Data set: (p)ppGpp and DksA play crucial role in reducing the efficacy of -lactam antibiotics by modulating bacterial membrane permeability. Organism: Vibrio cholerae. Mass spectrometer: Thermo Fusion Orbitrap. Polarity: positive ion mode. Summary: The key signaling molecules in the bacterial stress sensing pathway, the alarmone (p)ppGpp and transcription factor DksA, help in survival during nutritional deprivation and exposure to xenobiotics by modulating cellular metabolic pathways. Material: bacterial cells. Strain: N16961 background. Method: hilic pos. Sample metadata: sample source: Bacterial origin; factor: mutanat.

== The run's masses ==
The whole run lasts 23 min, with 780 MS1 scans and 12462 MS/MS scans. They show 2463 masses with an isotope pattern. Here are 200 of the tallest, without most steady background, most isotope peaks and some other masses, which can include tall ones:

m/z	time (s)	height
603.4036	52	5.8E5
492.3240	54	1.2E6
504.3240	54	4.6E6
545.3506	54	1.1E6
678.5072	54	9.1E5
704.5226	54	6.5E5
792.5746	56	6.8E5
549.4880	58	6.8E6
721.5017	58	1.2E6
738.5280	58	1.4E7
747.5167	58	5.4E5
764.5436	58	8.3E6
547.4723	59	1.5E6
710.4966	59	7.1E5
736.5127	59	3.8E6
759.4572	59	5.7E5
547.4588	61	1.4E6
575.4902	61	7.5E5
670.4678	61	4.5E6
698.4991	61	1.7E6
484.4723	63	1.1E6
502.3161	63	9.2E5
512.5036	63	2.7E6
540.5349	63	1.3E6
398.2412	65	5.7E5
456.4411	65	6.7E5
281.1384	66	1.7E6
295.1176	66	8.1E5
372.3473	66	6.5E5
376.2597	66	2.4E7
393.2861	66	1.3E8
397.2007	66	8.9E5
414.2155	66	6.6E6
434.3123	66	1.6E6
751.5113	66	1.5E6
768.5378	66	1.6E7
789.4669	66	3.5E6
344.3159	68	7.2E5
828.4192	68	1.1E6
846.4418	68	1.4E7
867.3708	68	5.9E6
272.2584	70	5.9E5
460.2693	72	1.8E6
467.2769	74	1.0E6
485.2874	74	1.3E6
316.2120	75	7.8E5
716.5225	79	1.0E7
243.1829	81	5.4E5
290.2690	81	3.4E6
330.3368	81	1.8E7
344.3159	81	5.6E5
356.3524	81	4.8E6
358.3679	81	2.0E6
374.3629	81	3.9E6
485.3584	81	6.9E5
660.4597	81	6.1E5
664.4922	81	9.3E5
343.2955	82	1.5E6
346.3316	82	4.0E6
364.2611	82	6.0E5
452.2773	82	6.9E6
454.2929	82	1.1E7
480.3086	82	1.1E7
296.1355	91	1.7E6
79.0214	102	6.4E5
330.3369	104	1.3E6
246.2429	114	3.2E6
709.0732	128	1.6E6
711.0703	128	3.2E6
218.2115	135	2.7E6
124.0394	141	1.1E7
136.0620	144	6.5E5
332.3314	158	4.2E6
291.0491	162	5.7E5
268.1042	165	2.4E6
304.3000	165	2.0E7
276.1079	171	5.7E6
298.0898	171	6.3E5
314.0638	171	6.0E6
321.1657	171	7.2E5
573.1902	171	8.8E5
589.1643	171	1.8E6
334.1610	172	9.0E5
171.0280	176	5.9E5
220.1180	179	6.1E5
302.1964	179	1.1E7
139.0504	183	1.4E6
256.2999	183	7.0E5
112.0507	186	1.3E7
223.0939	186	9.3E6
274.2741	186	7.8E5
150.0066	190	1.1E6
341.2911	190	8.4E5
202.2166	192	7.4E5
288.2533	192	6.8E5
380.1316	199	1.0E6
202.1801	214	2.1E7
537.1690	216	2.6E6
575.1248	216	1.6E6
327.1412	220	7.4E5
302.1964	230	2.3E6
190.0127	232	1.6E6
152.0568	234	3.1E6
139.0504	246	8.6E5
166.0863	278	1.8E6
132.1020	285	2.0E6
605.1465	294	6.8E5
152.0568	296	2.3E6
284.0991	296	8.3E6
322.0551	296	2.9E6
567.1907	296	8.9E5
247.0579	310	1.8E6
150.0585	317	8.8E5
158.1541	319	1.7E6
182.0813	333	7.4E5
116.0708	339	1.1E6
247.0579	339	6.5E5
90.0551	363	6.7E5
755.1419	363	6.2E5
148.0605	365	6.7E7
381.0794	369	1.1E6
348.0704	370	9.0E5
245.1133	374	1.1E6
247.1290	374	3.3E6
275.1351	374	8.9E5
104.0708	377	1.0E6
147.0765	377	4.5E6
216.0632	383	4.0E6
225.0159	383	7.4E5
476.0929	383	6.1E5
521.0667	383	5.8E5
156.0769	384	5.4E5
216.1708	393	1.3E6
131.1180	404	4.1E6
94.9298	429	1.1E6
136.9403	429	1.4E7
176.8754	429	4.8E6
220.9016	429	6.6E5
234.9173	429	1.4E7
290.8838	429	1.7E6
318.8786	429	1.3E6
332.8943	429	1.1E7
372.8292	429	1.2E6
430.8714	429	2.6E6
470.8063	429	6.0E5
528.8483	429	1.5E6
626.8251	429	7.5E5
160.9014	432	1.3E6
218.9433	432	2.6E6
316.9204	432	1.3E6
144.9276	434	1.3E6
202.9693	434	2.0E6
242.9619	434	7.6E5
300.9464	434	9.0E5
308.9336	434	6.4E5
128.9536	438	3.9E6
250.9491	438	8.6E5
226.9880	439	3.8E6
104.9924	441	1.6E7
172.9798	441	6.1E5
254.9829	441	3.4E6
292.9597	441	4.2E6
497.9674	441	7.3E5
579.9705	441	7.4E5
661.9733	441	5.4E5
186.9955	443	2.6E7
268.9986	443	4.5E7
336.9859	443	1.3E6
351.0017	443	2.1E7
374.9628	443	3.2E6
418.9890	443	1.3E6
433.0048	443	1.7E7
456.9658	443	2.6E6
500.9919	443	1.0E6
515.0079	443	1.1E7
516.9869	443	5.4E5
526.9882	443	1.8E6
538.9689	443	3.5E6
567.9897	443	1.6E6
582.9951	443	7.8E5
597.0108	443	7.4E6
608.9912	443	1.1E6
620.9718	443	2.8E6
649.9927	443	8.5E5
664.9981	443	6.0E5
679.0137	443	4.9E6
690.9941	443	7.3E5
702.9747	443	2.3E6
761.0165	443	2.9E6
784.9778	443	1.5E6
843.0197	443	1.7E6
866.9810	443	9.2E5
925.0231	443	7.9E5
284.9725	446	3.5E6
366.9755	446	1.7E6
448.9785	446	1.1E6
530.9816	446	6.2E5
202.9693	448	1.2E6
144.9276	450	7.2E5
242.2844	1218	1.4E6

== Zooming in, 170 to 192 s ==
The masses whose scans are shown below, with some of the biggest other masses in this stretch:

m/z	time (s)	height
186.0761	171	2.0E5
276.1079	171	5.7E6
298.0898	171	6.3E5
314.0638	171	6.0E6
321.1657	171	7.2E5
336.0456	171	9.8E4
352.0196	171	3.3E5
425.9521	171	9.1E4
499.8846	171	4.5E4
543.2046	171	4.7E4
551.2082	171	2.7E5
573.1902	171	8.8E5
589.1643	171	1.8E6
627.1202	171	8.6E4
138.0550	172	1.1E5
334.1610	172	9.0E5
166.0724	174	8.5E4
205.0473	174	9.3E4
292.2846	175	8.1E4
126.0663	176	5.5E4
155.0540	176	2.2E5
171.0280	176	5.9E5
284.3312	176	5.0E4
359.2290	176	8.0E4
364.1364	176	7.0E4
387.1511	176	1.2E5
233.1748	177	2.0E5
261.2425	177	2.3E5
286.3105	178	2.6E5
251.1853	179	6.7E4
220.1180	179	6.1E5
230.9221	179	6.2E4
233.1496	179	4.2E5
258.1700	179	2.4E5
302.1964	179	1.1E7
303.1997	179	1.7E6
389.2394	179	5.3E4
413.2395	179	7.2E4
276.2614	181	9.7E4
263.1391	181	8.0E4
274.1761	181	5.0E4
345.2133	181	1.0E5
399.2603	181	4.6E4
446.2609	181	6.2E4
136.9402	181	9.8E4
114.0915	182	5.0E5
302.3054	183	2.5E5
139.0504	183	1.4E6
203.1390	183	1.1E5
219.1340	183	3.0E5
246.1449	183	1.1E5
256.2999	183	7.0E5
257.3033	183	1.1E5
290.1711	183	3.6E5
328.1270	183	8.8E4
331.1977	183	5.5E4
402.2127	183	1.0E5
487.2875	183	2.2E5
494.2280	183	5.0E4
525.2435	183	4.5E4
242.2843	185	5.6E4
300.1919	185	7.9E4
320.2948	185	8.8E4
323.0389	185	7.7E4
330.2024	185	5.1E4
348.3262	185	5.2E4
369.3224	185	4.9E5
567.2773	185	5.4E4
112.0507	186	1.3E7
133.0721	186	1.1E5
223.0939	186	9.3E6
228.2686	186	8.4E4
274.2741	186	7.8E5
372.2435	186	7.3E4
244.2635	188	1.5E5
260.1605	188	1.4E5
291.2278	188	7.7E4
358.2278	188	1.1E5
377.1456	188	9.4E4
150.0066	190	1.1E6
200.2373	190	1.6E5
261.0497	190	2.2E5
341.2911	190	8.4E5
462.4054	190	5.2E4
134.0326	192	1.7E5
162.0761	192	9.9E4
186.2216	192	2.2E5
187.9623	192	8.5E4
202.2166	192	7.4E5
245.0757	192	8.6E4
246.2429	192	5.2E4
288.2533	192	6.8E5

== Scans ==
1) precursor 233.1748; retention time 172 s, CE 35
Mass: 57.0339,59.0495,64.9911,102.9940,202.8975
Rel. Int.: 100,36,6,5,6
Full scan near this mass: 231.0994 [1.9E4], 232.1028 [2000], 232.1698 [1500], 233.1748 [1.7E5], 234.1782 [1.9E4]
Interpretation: Composition C12H25O4+; not identified further.
Annotated peaks: 57.0339 C3H5O+ loss of C9H20O3 | 59.0495 C3H7O+ loss of C9H18O3
Ranked candidates: CC=COC(C)COCC(C)OCC(C)O as [M+H]+ (in silico) 0.07 | Tetrapropylene glycol, CC(O)COC(C)COC(C)COC(C)CO as [M+H-H2O]+ 0.05 | CC=COCC(C)OCC(C)OCC(C)O as [M+H]+ 0.05 | 3-[3-(3-prop-2-enoxypropoxy)propoxy]propan-1-ol, C=CCOCCCOCCCOCCCO as [M+H]+ 0.04 | something else 0.79

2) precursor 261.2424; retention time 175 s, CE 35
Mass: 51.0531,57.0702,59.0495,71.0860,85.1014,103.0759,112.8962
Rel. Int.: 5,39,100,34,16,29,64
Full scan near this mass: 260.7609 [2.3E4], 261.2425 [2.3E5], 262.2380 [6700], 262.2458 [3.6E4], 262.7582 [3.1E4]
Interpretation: Ion C15H33O3+, likely [M+H]+ of C15H32O3; structure open.
Annotated peaks: 57.0702 C4H9+ | 59.0495 C3H7O+ | 71.0860 C5H11+ loss of C10H22O3 | 85.1014 C6H13+ loss of C9H20O3 | 103.0759 C5H11O2+ loss of C10H22O
Ranked candidates for C15H32O3 [M+H]+: 1-[2-(2-methoxyethoxy)ethoxy]decane, CCCCCCCCCCOCCOCCOC 0.45 | something else 0.55

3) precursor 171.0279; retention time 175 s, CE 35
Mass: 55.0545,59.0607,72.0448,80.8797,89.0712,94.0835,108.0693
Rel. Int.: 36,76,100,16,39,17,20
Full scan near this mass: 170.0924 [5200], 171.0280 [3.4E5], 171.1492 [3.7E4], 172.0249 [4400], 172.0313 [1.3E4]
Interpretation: Composition C6H4N4NaO+; not identified further. This ion alone may not settle the call. Much of the strong signal is not assigned to this ion.

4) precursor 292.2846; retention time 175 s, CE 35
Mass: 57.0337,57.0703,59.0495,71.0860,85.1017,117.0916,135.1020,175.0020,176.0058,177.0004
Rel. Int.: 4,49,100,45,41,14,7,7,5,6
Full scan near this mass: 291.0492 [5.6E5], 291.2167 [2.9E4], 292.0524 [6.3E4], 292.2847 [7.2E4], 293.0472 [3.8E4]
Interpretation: Ion C16H38NO3+, likely [M+NH4]+ of C16H34O3; structure open.
Annotated peaks: 57.0337 C3H5O+ | 57.0703 C4H9+ | 59.0495 C3H7O+ | 71.0860 C5H11+ | 85.1017 C6H13+ | 117.0916 C6H13O2+ | 135.1020 C6H15O3+ loss of C10H23N

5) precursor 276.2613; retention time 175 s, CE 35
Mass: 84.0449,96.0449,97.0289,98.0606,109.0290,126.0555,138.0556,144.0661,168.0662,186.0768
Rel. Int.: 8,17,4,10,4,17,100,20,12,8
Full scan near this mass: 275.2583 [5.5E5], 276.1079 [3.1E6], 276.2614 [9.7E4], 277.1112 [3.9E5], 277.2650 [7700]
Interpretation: Ion formula probably C16H35O3+. The selected precursor is its M+1 isotope peak. The spectrum may be mixed.

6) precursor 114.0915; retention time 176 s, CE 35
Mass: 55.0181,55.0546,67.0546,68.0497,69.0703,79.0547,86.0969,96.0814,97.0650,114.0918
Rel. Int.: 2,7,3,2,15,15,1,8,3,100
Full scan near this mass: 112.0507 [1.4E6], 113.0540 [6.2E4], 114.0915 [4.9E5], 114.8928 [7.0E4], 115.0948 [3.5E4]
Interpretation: Composition C6H12NO+; not identified further.
Annotated peaks: 55.0181 C3H3O+ loss of C3H9N | 55.0546 C4H7+ loss of C2H5NO | 67.0546 C5H7+ loss of CH5NO | 68.0497 C4H6N+ loss of C2H6O | 69.0703 C5H9+ loss of CH3NO | 79.0547 C6H7+ loss of H2O + NH3 | 86.0969 C5H12N+ loss of CO | 96.0814 C6H10N+ loss of H2O | 97.0650 C6H9O+ loss of NH3 | 114.0918 C6H12NO+ (precursor)

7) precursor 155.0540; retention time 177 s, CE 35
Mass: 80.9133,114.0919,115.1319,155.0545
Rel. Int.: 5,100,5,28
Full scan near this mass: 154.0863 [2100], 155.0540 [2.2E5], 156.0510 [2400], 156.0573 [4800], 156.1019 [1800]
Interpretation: Composition C3H8N4NaO2+; not identified further. This ion alone may not settle the call. Much of the strong signal is not assigned to this ion.

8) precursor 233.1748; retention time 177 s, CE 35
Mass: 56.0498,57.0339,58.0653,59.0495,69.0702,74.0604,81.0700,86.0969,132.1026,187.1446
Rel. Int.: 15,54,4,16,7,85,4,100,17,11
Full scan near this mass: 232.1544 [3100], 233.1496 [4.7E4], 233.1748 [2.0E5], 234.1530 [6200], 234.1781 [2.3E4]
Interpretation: Formula: undetermined. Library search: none.

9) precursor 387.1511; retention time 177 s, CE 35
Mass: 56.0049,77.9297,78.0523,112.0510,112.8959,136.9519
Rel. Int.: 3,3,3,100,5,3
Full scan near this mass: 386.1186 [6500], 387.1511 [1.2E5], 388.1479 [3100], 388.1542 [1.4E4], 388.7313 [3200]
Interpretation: Ranked ion formulas (unconfirmed): C15H23N4O8+ 0.14. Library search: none.

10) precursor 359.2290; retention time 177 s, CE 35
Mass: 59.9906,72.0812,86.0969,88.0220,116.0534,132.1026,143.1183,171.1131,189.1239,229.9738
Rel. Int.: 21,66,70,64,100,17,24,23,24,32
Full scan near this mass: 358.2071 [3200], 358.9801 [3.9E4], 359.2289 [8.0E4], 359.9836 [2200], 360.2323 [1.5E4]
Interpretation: Ion C16H31N4O5+, likely [M+H]+ of C16H30N4O5; structure open.

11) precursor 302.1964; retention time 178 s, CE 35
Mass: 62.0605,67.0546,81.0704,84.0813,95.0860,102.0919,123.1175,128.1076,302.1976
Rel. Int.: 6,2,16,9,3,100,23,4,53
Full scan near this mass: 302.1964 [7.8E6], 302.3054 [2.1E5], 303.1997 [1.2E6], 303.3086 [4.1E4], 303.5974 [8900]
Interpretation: [M+H]+ of C15H27NO5; best candidate, uncertain: CC1(C)CC(OC(=O)CCC(=O)O)CC(C)(C)N1CCO.
Annotated peaks: 62.0605 C2H8NO+ | 81.0704 C6H9+ | 84.0813 C5H10N+ | 102.0919 C5H12NO+ | 123.1175 C9H15+ loss of C6H13NO5 | 128.1076 C7H14NO+ loss of C8H14O4 | 302.1976 C15H28NO5+ (precursor)
Ranked candidates for C15H27NO5 [M+H]+: CC1(C)CC(OC(=O)CCC(=O)O)CC(C)(C)N1CCO 0.65 | CC1(C)CC(O)CC(C)(C)N1CCOC(=O)CCC(=O)O 0.05 | CCON1C(C)(C)CC(OC(=O)CCC(=O)O)CC1(C)C 0.04 | CC(O)N1C(C)(C)CC(OC(=O)CCC(=O)O)CC1(C)C 0.03 | something else 0.23

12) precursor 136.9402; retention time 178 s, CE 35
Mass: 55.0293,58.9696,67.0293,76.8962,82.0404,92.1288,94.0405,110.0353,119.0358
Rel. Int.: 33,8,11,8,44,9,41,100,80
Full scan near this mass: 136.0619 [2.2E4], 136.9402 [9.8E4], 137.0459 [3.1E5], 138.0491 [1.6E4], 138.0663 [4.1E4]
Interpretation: Formula: undetermined. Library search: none. The spectrum may be mixed.

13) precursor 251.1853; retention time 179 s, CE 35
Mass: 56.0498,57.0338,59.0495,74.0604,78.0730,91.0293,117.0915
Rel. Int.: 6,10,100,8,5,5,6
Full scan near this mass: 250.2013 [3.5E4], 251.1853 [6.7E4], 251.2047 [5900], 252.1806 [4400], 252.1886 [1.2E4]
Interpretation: Tentatively Tetrapropylene glycol, CC(O)COC(C)COC(C)COC(C)CO or a related isomer (C12H26O5, [M+H]+).
Annotated peaks: 57.0338 C3H5O+ | 59.0495 C3H7O+ loss of C9H20O4 | 117.0915 C6H13O2+ loss of C6H14O3
Ranked candidates for C12H26O5 [M+H]+: Tetrapropylene glycol, CC(O)COC(C)COC(C)COC(C)CO 0.38 | CC(O)COCC(C)OC(C)COCC(C)O 0.07 | 1-[2-[2-(2-hydroxypropoxy)propoxy]propoxy]propan-2-ol, CC(O)COCC(C)OCC(C)OCC(C)O 0.06 | 3-[3-[3-(3-hydroxypropoxy)propoxy]propoxy]propan-1-ol, OCCCOCCCOCCCOCCCO 0.04 | something else 0.45

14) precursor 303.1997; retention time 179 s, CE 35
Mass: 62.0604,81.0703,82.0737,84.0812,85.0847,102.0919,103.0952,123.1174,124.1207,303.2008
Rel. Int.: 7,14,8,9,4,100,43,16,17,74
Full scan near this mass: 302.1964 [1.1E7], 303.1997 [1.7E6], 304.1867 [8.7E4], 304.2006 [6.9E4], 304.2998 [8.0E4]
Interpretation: [M+H]+ of C15H27NO5; best candidate, uncertain: CC1(C)CC(OC(=O)CCC(=O)O)CC(C)(C)N1CCO. The selected precursor is its M+1 isotope peak.

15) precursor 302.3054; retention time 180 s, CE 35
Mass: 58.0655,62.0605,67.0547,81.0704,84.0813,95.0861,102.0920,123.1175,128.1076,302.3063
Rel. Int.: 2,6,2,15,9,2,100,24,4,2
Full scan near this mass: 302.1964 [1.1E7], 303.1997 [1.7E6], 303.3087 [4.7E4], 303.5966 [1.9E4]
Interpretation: Composition C18H40NO2+; not identified further.
Annotated peaks: 81.0704 C6H9+ | 123.1175 C9H15+ | 302.3063 C18H40NO2+ (precursor)

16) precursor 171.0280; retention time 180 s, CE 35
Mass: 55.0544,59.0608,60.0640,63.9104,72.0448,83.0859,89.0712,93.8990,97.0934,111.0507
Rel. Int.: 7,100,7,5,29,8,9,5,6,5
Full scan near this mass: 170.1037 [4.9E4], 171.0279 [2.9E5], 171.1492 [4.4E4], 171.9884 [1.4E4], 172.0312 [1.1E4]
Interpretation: Ion C3H8KN4O2+, likely [M+K]+ of C3H8N4O2; structure open. This ion alone may not settle the call.
Annotated peaks: 59.0608 C2H7N2+ loss of CHKN2O2

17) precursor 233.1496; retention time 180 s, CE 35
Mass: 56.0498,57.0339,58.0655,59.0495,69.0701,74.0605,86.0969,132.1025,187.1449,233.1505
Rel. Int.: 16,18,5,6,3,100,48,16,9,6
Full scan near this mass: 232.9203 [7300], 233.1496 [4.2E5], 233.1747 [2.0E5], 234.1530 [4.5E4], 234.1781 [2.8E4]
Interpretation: Ion C10H21N2O4+, likely [M+H]+ of C10H20N2O4; structure open. Likely class: Carboxylic acids and derivatives.
Annotated peaks: 56.0498 C3H6N+ loss of C7H15NO4 | 57.0339 C3H5O+ loss of C7H16N2O3 | 58.0655 C3H8N+ loss of C7H13NO4 | 59.0495 C3H7O+ loss of C7H14N2O3 | 74.0605 C3H8NO+ loss of C7H13NO3 | 86.0969 C5H12N+ loss of C5H9NO4 | 132.1025 C6H14NO2+ loss of C4H7NO2 | 187.1449 C9H19N2O2+ loss of CH2O2 | 233.1505 C10H21N2O4+ (precursor)

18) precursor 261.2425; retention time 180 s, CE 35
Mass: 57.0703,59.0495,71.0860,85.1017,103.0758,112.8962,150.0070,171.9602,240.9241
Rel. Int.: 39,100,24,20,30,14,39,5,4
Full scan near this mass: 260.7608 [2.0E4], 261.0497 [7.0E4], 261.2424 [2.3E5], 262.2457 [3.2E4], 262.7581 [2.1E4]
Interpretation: Ion C15H33O3+, likely [M+H]+ of C15H32O3; structure open. Likely class: Organooxygen compounds.
Annotated peaks: 57.0703 C4H9+ | 59.0495 C3H7O+ | 71.0860 C5H11+ loss of C10H22O3 | 85.1017 C6H13+ loss of C9H20O3 | 103.0758 C5H11O2+ loss of C10H22O
Ranked candidates for C15H32O3 [M+H]+: 1-[2-(2-methoxyethoxy)ethoxy]decane, CCCCCCCCCCOCCOCCOC 0.45 | something else 0.55

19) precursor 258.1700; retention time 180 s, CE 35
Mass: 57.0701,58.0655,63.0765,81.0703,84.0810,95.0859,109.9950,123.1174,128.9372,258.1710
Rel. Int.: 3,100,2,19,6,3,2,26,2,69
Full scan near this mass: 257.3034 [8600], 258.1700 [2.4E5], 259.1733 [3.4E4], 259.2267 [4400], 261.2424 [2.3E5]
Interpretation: Composition C13H24NO4+; not identified further.
Annotated peaks: 58.0655 C3H8N+ | 81.0703 C6H9+ loss of C7H15NO4 | 84.0810 C5H10N+ loss of C8H14O4 | 123.1174 C9H15+ loss of C4H9NO4 | 258.1710 C13H24NO4+ (precursor)

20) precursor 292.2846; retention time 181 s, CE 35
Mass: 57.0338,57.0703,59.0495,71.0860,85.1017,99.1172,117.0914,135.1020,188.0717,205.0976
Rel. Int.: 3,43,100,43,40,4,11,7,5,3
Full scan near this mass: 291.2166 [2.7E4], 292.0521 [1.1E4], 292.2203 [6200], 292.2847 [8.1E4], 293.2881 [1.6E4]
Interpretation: Ion C16H38NO3+, likely [M+NH4]+ of C16H34O3; structure open.
Annotated peaks: 57.0703 C4H9+ | 59.0495 C3H7O+ | 71.0860 C5H11+ | 85.1017 C6H13+ | 99.1172 C7H15+ | 117.0914 C6H13O2+ | 135.1020 C6H15O3+ loss of C10H23N

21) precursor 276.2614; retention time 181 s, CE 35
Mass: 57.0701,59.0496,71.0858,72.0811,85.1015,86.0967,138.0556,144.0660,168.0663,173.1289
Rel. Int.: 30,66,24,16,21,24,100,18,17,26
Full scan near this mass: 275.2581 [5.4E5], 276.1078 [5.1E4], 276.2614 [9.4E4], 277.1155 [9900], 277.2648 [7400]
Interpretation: Formula: undetermined. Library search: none.

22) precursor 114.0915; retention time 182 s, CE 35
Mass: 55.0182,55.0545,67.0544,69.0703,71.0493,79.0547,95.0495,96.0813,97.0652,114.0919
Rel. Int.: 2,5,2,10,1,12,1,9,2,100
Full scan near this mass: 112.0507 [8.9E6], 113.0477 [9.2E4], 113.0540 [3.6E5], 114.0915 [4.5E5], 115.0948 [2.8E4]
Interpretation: Composition C6H12NO+; not identified further.
Annotated peaks: 55.0182 C3H3O+ loss of C3H9N | 55.0545 C4H7+ loss of C2H5NO | 67.0544 C5H7+ loss of CH5NO | 69.0703 C5H9+ loss of CH3NO | 71.0493 C4H7O+ loss of C2H5N | 79.0547 C6H7+ loss of H2O + NH3 | 96.0813 C6H10N+ loss of H2O | 97.0652 C6H9O+ loss of NH3 | 114.0919 C6H12NO+ (precursor)

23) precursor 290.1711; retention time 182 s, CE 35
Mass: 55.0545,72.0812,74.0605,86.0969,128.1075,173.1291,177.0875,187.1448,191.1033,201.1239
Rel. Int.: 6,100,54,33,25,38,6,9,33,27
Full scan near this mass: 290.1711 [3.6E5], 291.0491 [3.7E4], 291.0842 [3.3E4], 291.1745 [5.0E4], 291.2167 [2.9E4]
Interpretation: Tentatively Val-Thr-Ala, CC(NC(=O)C(NC(=O)C(N)C(C)C)C(C)O)C(=O)O or a related isomer (C12H23N3O5, [M+H]+).
Annotated peaks: 55.0545 C4H7+ | 72.0812 C4H10N+ | 74.0605 C3H8NO+ | 86.0969 C5H12N+ | 128.1075 C7H14NO+ loss of C5H10N2O4 | 173.1291 C8H17N2O2+ loss of C4H7NO3 | 177.0875 C6H13N2O4+ loss of C6H11NO | 187.1448 C9H19N2O2+ loss of C3H5NO3 | 191.1033 C7H15N2O4+ loss of C5H9NO | 201.1239 C9H17N2O3+ loss of C3H7NO2
Ranked candidates for C12H23N3O5 [M+H]+: Val-Thr-Ala, CC(NC(=O)C(NC(=O)C(N)C(C)C)C(C)O)C(=O)O 0.24 | something else 0.76

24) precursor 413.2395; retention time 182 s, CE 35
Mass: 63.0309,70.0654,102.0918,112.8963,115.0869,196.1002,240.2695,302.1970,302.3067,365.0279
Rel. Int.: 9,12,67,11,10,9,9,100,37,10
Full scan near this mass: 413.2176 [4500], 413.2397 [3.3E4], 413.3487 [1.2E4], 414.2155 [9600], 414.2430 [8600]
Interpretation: Formula: undetermined. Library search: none.

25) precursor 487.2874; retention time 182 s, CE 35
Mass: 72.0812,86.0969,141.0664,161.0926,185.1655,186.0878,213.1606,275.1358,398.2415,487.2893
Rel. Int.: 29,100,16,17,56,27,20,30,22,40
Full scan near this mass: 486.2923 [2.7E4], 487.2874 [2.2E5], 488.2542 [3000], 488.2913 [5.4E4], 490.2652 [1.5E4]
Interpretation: Ion C21H39N6O7+, likely [M+H]+ of C21H38N6O7; structure open. Likely class: Polypeptides.
Annotated peaks: 72.0812 C4H10N+ | 86.0969 C5H12N+ | 141.0664 C6H9N2O2+ | 161.0926 C6H13N2O3+ | 185.1655 C10H21N2O+ | 186.0878 C7H12N3O3+ | 213.1606 C11H21N2O2+ | 275.1358 C10H19N4O5+ | 398.2415 C18H32N5O5+ loss of C3H7NO2 | 487.2893 C21H39N6O7+ (precursor)

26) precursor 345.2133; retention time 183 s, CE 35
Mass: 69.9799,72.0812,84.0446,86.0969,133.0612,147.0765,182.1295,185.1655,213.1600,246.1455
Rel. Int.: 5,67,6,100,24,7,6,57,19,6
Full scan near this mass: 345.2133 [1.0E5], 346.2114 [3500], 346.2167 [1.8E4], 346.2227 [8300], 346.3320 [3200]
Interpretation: Ion C15H29N4O5+, likely [M+H]+ of C15H28N4O5; structure open.
Annotated peaks: 72.0812 C4H10N+ | 84.0446 C4H6NO+ | 86.0969 C5H12N+ | 133.0612 C4H9N2O3+ | 147.0765 C5H11N2O3+ loss of C10H18N2O2 | 182.1295 C9H16N3O+ loss of C6H13NO4 | 185.1655 C10H21N2O+ loss of C5H8N2O4 | 213.1600 C11H21N2O2+ loss of C4H8N2O3 | 246.1455 C10H20N3O4+ loss of C5H9NO
Ranked candidates for C15H28N4O5 [M+H]+: Val-Leu-Asn, CC(C)CC(NC(=O)C(N)C(C)C)C(=O)NC(CC(N)=O)C(=O)O 0.21 | Val-Ile-Asn, CCC(C)C(NC(=O)C(N)C(C)C)C(=O)NC(CC(N)=O)C(=O)O 0.08 | something else 0.71

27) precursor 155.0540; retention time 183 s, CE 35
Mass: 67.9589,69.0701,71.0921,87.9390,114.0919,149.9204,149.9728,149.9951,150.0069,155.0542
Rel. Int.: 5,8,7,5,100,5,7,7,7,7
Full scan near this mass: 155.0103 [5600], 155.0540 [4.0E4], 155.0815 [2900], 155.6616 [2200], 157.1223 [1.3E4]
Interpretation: Appears at about the same time as scan 16, and the two masses fit one molecule, C3H8N4O2, as [M+K]+ there and [M+Na]+ here. That would make the ion C3H8N4NaO2+.

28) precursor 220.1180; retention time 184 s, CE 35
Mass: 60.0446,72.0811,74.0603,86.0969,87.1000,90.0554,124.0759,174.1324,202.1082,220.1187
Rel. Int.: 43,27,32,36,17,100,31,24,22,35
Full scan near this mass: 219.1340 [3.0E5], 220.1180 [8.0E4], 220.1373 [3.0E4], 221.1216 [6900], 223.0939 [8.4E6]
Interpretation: Composition C9H18NO5+; not identified further.
Annotated peaks: 60.0446 C2H6NO+ loss of C7H12O4 | 72.0811 C4H10N+ loss of C5H8O5 | 74.0603 C3H8NO+ loss of C6H10O4 | 86.0969 C5H12N+ loss of C4H6O5 | 90.0554 C3H8NO2+ loss of C6H10O3 | 124.0759 C7H10NO+ | 202.1082 C9H16NO4+ loss of H2O | 220.1187 C9H18NO5+ (precursor)
Ranked candidates for C9H17NO5 [M+H]+: pantothenic acid, CC(C)(CO)C(O)C(=O)NCCC(=O)O 0.43 | something else 0.57

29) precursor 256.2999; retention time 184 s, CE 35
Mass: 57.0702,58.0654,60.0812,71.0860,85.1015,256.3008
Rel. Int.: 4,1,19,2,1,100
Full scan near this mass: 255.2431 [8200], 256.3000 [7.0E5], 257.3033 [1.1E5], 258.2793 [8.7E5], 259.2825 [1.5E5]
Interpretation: C17H38N, [M]+: Trimethyltetradecylammonium or an isomer (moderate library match). CCCCCCCCCCCCCC[N+](C)(C)C Chain isomers are possible. Compound class: Organonitrogen compounds.
Annotated peaks: 57.0702 C4H9+ loss of C13H29N | 58.0654 C3H8N+ loss of C14H30 | 60.0812 C3H10N+ loss of C14H28 | 71.0860 C5H11+ loss of C12H27N | 85.1015 C6H13+ loss of C11H25N | 256.3008 C17H38N+ (precursor)

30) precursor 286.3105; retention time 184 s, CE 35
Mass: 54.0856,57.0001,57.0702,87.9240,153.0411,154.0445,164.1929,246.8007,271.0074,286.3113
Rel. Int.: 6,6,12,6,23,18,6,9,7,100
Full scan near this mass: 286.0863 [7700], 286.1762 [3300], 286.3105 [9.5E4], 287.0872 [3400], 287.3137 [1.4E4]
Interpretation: Composition C18H40NO+; not identified further. A better scan would help confirm this.

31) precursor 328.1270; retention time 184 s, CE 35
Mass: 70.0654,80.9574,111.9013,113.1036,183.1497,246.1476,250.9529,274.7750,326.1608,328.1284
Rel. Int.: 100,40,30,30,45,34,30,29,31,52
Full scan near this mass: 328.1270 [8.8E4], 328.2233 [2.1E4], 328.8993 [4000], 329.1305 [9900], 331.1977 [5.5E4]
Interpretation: Appears at about the same time as scan 23, and together they fit one molecule, C12H23N3O5, as [M+H]+ there and [M+K]+ here. So this ion is probably C12H23KN3O5+.

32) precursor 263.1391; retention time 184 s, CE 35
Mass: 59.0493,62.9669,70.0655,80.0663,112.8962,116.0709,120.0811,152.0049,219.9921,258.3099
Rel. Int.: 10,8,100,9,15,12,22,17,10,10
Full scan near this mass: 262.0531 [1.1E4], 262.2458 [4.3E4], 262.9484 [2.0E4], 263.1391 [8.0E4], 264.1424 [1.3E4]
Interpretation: Tentatively Prolylyphenylalanine, O=C(O)C(Cc1ccccc1)NC(=O)C1CCCN1 or a related isomer (C14H18N2O3, [M+H]+). Likely class: Carboxylic acids and derivatives.
Annotated peaks: 59.0493 C3H7O+ | 70.0655 C4H8N+ loss of C10H11NO3 | 116.0709 C5H10NO2+ loss of C9H9NO | 120.0811 C8H10N+ loss of C6H9NO3

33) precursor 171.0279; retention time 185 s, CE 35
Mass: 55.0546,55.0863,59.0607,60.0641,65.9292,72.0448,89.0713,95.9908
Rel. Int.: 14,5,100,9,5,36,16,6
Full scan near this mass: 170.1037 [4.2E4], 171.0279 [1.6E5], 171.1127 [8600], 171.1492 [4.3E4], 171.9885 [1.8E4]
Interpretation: Ion C3H8KN4O2+, likely [M+K]+ of C3H8N4O2; structure open. This ion alone may not settle the call.
Annotated peaks: 59.0607 C2H7N2+ loss of CHKN2O2

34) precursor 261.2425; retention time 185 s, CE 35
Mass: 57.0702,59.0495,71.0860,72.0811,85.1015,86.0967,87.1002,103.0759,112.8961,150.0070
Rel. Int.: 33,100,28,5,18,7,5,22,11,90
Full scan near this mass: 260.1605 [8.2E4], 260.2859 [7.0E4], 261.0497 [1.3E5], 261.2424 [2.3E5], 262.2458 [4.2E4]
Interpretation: Ion C15H33O3+, likely [M+H]+ of C15H32O3; structure open. Likely class: Organooxygen compounds.
Annotated peaks: 57.0702 C4H9+ | 59.0495 C3H7O+ | 71.0860 C5H11+ loss of C10H22O3 | 85.1015 C6H13+ loss of C9H20O3 | 103.0759 C5H11O2+ loss of C10H22O
Ranked candidates for C15H32O3 [M+H]+: 1-[2-(2-methoxyethoxy)ethoxy]decane, CCCCCCCCCCOCCOCCOC 0.45 | something else 0.55

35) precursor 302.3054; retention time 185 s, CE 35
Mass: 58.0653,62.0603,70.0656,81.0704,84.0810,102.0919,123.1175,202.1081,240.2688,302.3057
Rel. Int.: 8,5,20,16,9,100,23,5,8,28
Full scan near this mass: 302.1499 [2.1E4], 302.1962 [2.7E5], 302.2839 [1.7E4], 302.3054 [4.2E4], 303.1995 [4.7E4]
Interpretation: Composition C18H40NO2+; not identified further.
Annotated peaks: 81.0704 C6H9+ | 123.1175 C9H15+ | 240.2688 C16H34N+ loss of C2H6O2 | 302.3057 C18H40NO2+ (precursor)

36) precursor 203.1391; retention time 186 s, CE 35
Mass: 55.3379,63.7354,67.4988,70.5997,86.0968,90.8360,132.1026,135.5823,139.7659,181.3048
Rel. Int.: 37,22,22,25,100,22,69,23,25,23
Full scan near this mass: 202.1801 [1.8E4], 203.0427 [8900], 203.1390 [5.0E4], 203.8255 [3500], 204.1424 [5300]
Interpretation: Tentatively Ala-Leu, CC(C)CC(NC(=O)C(C)N)C(=O)O or a related isomer (C9H18N2O3, [M+H]+). Much of the strong signal is not assigned to this ion.

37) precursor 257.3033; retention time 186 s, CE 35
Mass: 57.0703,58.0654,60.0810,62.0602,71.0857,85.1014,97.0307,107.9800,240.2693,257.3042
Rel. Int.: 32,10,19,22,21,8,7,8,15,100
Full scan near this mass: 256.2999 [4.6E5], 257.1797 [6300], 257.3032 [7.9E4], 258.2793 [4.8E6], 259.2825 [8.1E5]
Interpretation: Ion formula probably C17H38N+. Likely class: Organonitrogen compounds. The selected precursor is its M+1 isotope peak.

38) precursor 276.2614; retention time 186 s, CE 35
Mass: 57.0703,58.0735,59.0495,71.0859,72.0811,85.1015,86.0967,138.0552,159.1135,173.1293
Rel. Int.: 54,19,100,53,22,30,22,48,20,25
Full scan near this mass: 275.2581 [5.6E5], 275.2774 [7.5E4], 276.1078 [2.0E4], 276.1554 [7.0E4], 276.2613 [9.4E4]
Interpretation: Formula: undetermined. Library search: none. The spectrum may be mixed.

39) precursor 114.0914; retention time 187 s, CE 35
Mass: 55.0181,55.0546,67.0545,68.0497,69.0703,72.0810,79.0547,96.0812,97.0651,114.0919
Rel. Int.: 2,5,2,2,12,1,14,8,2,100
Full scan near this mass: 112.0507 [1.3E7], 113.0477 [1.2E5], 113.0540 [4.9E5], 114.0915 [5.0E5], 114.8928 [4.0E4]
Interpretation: Composition C6H12NO+; not identified further.
Annotated peaks: 55.0181 C3H3O+ loss of C3H9N | 55.0546 C4H7+ loss of C2H5NO | 67.0545 C5H7+ loss of CH5NO | 68.0497 C4H6N+ loss of C2H6O | 69.0703 C5H9+ loss of CH3NO | 72.0810 C4H10N+ loss of C2H2O | 79.0547 C6H7+ loss of H2O + NH3 | 96.0812 C6H10N+ loss of H2O | 97.0651 C6H9O+ loss of NH3 | 114.0919 C6H12NO+ (precursor)

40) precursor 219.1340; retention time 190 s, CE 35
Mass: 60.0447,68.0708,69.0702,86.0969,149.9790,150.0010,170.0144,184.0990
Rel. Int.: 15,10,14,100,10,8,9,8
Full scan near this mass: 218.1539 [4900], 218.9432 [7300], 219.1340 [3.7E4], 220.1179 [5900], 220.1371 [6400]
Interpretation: Composition C9H19N2O4+; not identified further. Likely class: Carboxylic acids and derivatives.
Annotated peaks: 60.0447 C2H6NO+ loss of C7H13NO3 | 69.0702 C5H9+ loss of C4H10N2O4 | 86.0969 C5H12N+ loss of C4H7NO4
Ranked candidates for C9H18N2O4 [M+H]+: isoleucylserine, CCC(C)C(N)C(=O)NC(CO)C(=O)O 0.14 | Serylleucine, CC(C)CC(NC(=O)C(N)CO)C(=O)O 0.08 | Leu-Ser, CC(C)CC(N)C(=O)NC(CO)C(=O)O 0.06 | something else 0.72

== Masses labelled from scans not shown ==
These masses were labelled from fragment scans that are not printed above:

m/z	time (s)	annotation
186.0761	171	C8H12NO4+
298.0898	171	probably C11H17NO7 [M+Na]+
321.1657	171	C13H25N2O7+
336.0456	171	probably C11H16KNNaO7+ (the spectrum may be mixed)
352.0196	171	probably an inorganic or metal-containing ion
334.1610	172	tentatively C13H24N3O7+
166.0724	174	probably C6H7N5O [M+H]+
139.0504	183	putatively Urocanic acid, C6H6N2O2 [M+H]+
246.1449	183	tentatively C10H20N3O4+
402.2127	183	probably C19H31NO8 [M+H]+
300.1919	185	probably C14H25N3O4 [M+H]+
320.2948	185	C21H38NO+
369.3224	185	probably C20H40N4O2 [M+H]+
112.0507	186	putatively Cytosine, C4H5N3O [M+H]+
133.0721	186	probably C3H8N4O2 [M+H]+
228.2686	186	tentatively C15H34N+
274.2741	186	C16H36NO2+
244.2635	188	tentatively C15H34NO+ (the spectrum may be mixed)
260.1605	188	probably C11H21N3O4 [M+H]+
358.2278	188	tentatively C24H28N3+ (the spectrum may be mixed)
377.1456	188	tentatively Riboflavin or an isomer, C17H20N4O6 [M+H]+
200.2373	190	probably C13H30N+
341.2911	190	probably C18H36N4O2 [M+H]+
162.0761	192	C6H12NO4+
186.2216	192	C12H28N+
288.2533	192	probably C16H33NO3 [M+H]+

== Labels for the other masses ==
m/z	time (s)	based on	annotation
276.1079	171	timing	probably [M+H]+ of the molecule that gives 298.0898 (C11H17NO7)
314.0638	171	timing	probably [M+K]+ of the molecule that gives 298.0898 (C11H17NO7)
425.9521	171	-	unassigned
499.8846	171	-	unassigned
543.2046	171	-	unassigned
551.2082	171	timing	probably [2M+H]+ of the molecule that gives 298.0898 (C11H17NO7)
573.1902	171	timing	probably [2M+Na]+ of the molecule that gives 298.0898 (C11H17NO7)
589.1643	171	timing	probably [2M+K]+ of the molecule that gives 298.0898 (C11H17NO7)
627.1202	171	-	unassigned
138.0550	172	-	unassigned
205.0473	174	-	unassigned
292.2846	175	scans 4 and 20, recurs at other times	probably C16H34O3 [M+NH4]+ (perhaps background, or a peak's tail)
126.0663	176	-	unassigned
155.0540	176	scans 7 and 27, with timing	probably [M+Na]+ of the molecule that gives 171.0280 (C3H8N4O2)
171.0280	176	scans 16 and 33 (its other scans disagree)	probably C3H8N4O2 [M+K]+
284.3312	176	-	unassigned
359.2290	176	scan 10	probably C16H30N4O5 [M+H]+
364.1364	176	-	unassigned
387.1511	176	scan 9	unassigned
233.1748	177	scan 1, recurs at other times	C12H25O4+ (perhaps background, or a peak's tail)
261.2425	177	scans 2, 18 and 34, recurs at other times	probably C15H32O3 [M+H]+ (perhaps background, or a peak's tail)
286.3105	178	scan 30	probably C18H40NO+
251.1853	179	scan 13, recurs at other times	tentatively Tetrapropylene glycol or an isomer, C12H26O5 [M+H]+, usually a lab contaminant (perhaps background, or a peak's tail)
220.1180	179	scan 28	C9H18NO5+
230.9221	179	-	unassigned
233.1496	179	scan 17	probably C10H20N2O4 [M+H]+
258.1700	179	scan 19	C13H24NO4+
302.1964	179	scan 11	tentatively CC1(C)CC(OC(=O)CCC(=O)O)CC(C)(C)N1CCO, C15H27NO5 [M+H]+, usually a lab contaminant
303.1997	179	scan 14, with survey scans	probably an isotope peak of 302.1964
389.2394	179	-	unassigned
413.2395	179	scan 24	unassigned
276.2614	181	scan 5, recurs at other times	perhaps an isotope peak of C16H35O3+ (perhaps background, or a peak's tail)
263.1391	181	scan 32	tentatively Prolylyphenylalanine or an isomer, C14H18N2O3 [M+H]+
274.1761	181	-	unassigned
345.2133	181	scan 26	probably C15H28N4O5 [M+H]+
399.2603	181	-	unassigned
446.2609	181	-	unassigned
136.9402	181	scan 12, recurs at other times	unassigned (perhaps background, or a peak's tail)
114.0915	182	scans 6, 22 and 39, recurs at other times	C6H12NO+ (perhaps background, or a peak's tail)
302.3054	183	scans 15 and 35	C18H40NO2+
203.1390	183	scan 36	tentatively Ala-Leu or an isomer, C9H18N2O3 [M+H]+ (the spectrum may be mixed)
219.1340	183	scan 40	C9H19N2O4+
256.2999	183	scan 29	tentatively Trimethyltetradecylammonium or an isomer, C17H38N [M]+, usually a lab contaminant
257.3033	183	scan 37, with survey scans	probably an isotope peak of 256.2999
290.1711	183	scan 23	tentatively Val-Thr-Ala or an isomer, C12H23N3O5 [M+H]+
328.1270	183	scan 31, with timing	probably [M+K]+ of the molecule that gives 290.1711 (tentatively Val-Thr-Ala or an isomer)
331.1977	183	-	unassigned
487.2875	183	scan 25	probably C21H38N6O7 [M+H]+
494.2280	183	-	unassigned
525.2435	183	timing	probably [M+K]+ of the molecule that gives 487.2875 (C21H38N6O7)
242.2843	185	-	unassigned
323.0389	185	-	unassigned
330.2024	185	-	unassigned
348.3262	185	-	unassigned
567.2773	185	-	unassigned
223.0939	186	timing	probably [2M+H]+ of the molecule that gives 112.0507 (putatively Cytosine)
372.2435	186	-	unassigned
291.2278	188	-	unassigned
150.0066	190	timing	probably [M+K]+ of the molecule that gives 112.0507 (putatively Cytosine)
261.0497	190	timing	probably [2M+K]+ of the molecule that gives 112.0507 (putatively Cytosine)
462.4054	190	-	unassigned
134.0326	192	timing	probably [M+Na]+ of the molecule that gives 112.0507 (putatively Cytosine)
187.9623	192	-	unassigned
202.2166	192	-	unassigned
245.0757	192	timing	probably [2M+Na]+ of the molecule that gives 112.0507 (putatively Cytosine)
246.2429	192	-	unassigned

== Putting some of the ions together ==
- At 171 s, 6 masses probably come from one molecule, C11H17NO7: 298.0898 [M+Na]+, 276.1079 [M+H]+, 314.0638 [M+K]+, 551.2082 [2M+H]+, 573.1902 [2M+Na]+ and 589.1643 [2M+K]+.
- At 176 s, 2 masses probably come from one molecule, C3H8N4O2: 171.0280 [M+K]+ and 155.0540 [M+Na]+.
- At 183 s, 2 masses probably come from one molecule, tentatively Val-Thr-Ala or an isomer (C12H23N3O5): 290.1711 [M+H]+ and 328.1270 [M+K]+.
- At 183 s, 2 masses probably come from one molecule, C21H38N6O7: 487.2875 [M+H]+ and 525.2435 [M+K]+.
- At 186 s, 6 masses probably come from one molecule, putatively Cytosine (C4H5N3O): 112.0507 [M+H]+, 134.0326 [M+Na]+, 150.0066 [M+K]+, 223.0939 [2M+H]+, 245.0757 [2M+Na]+ and 261.0497 [2M+K]+.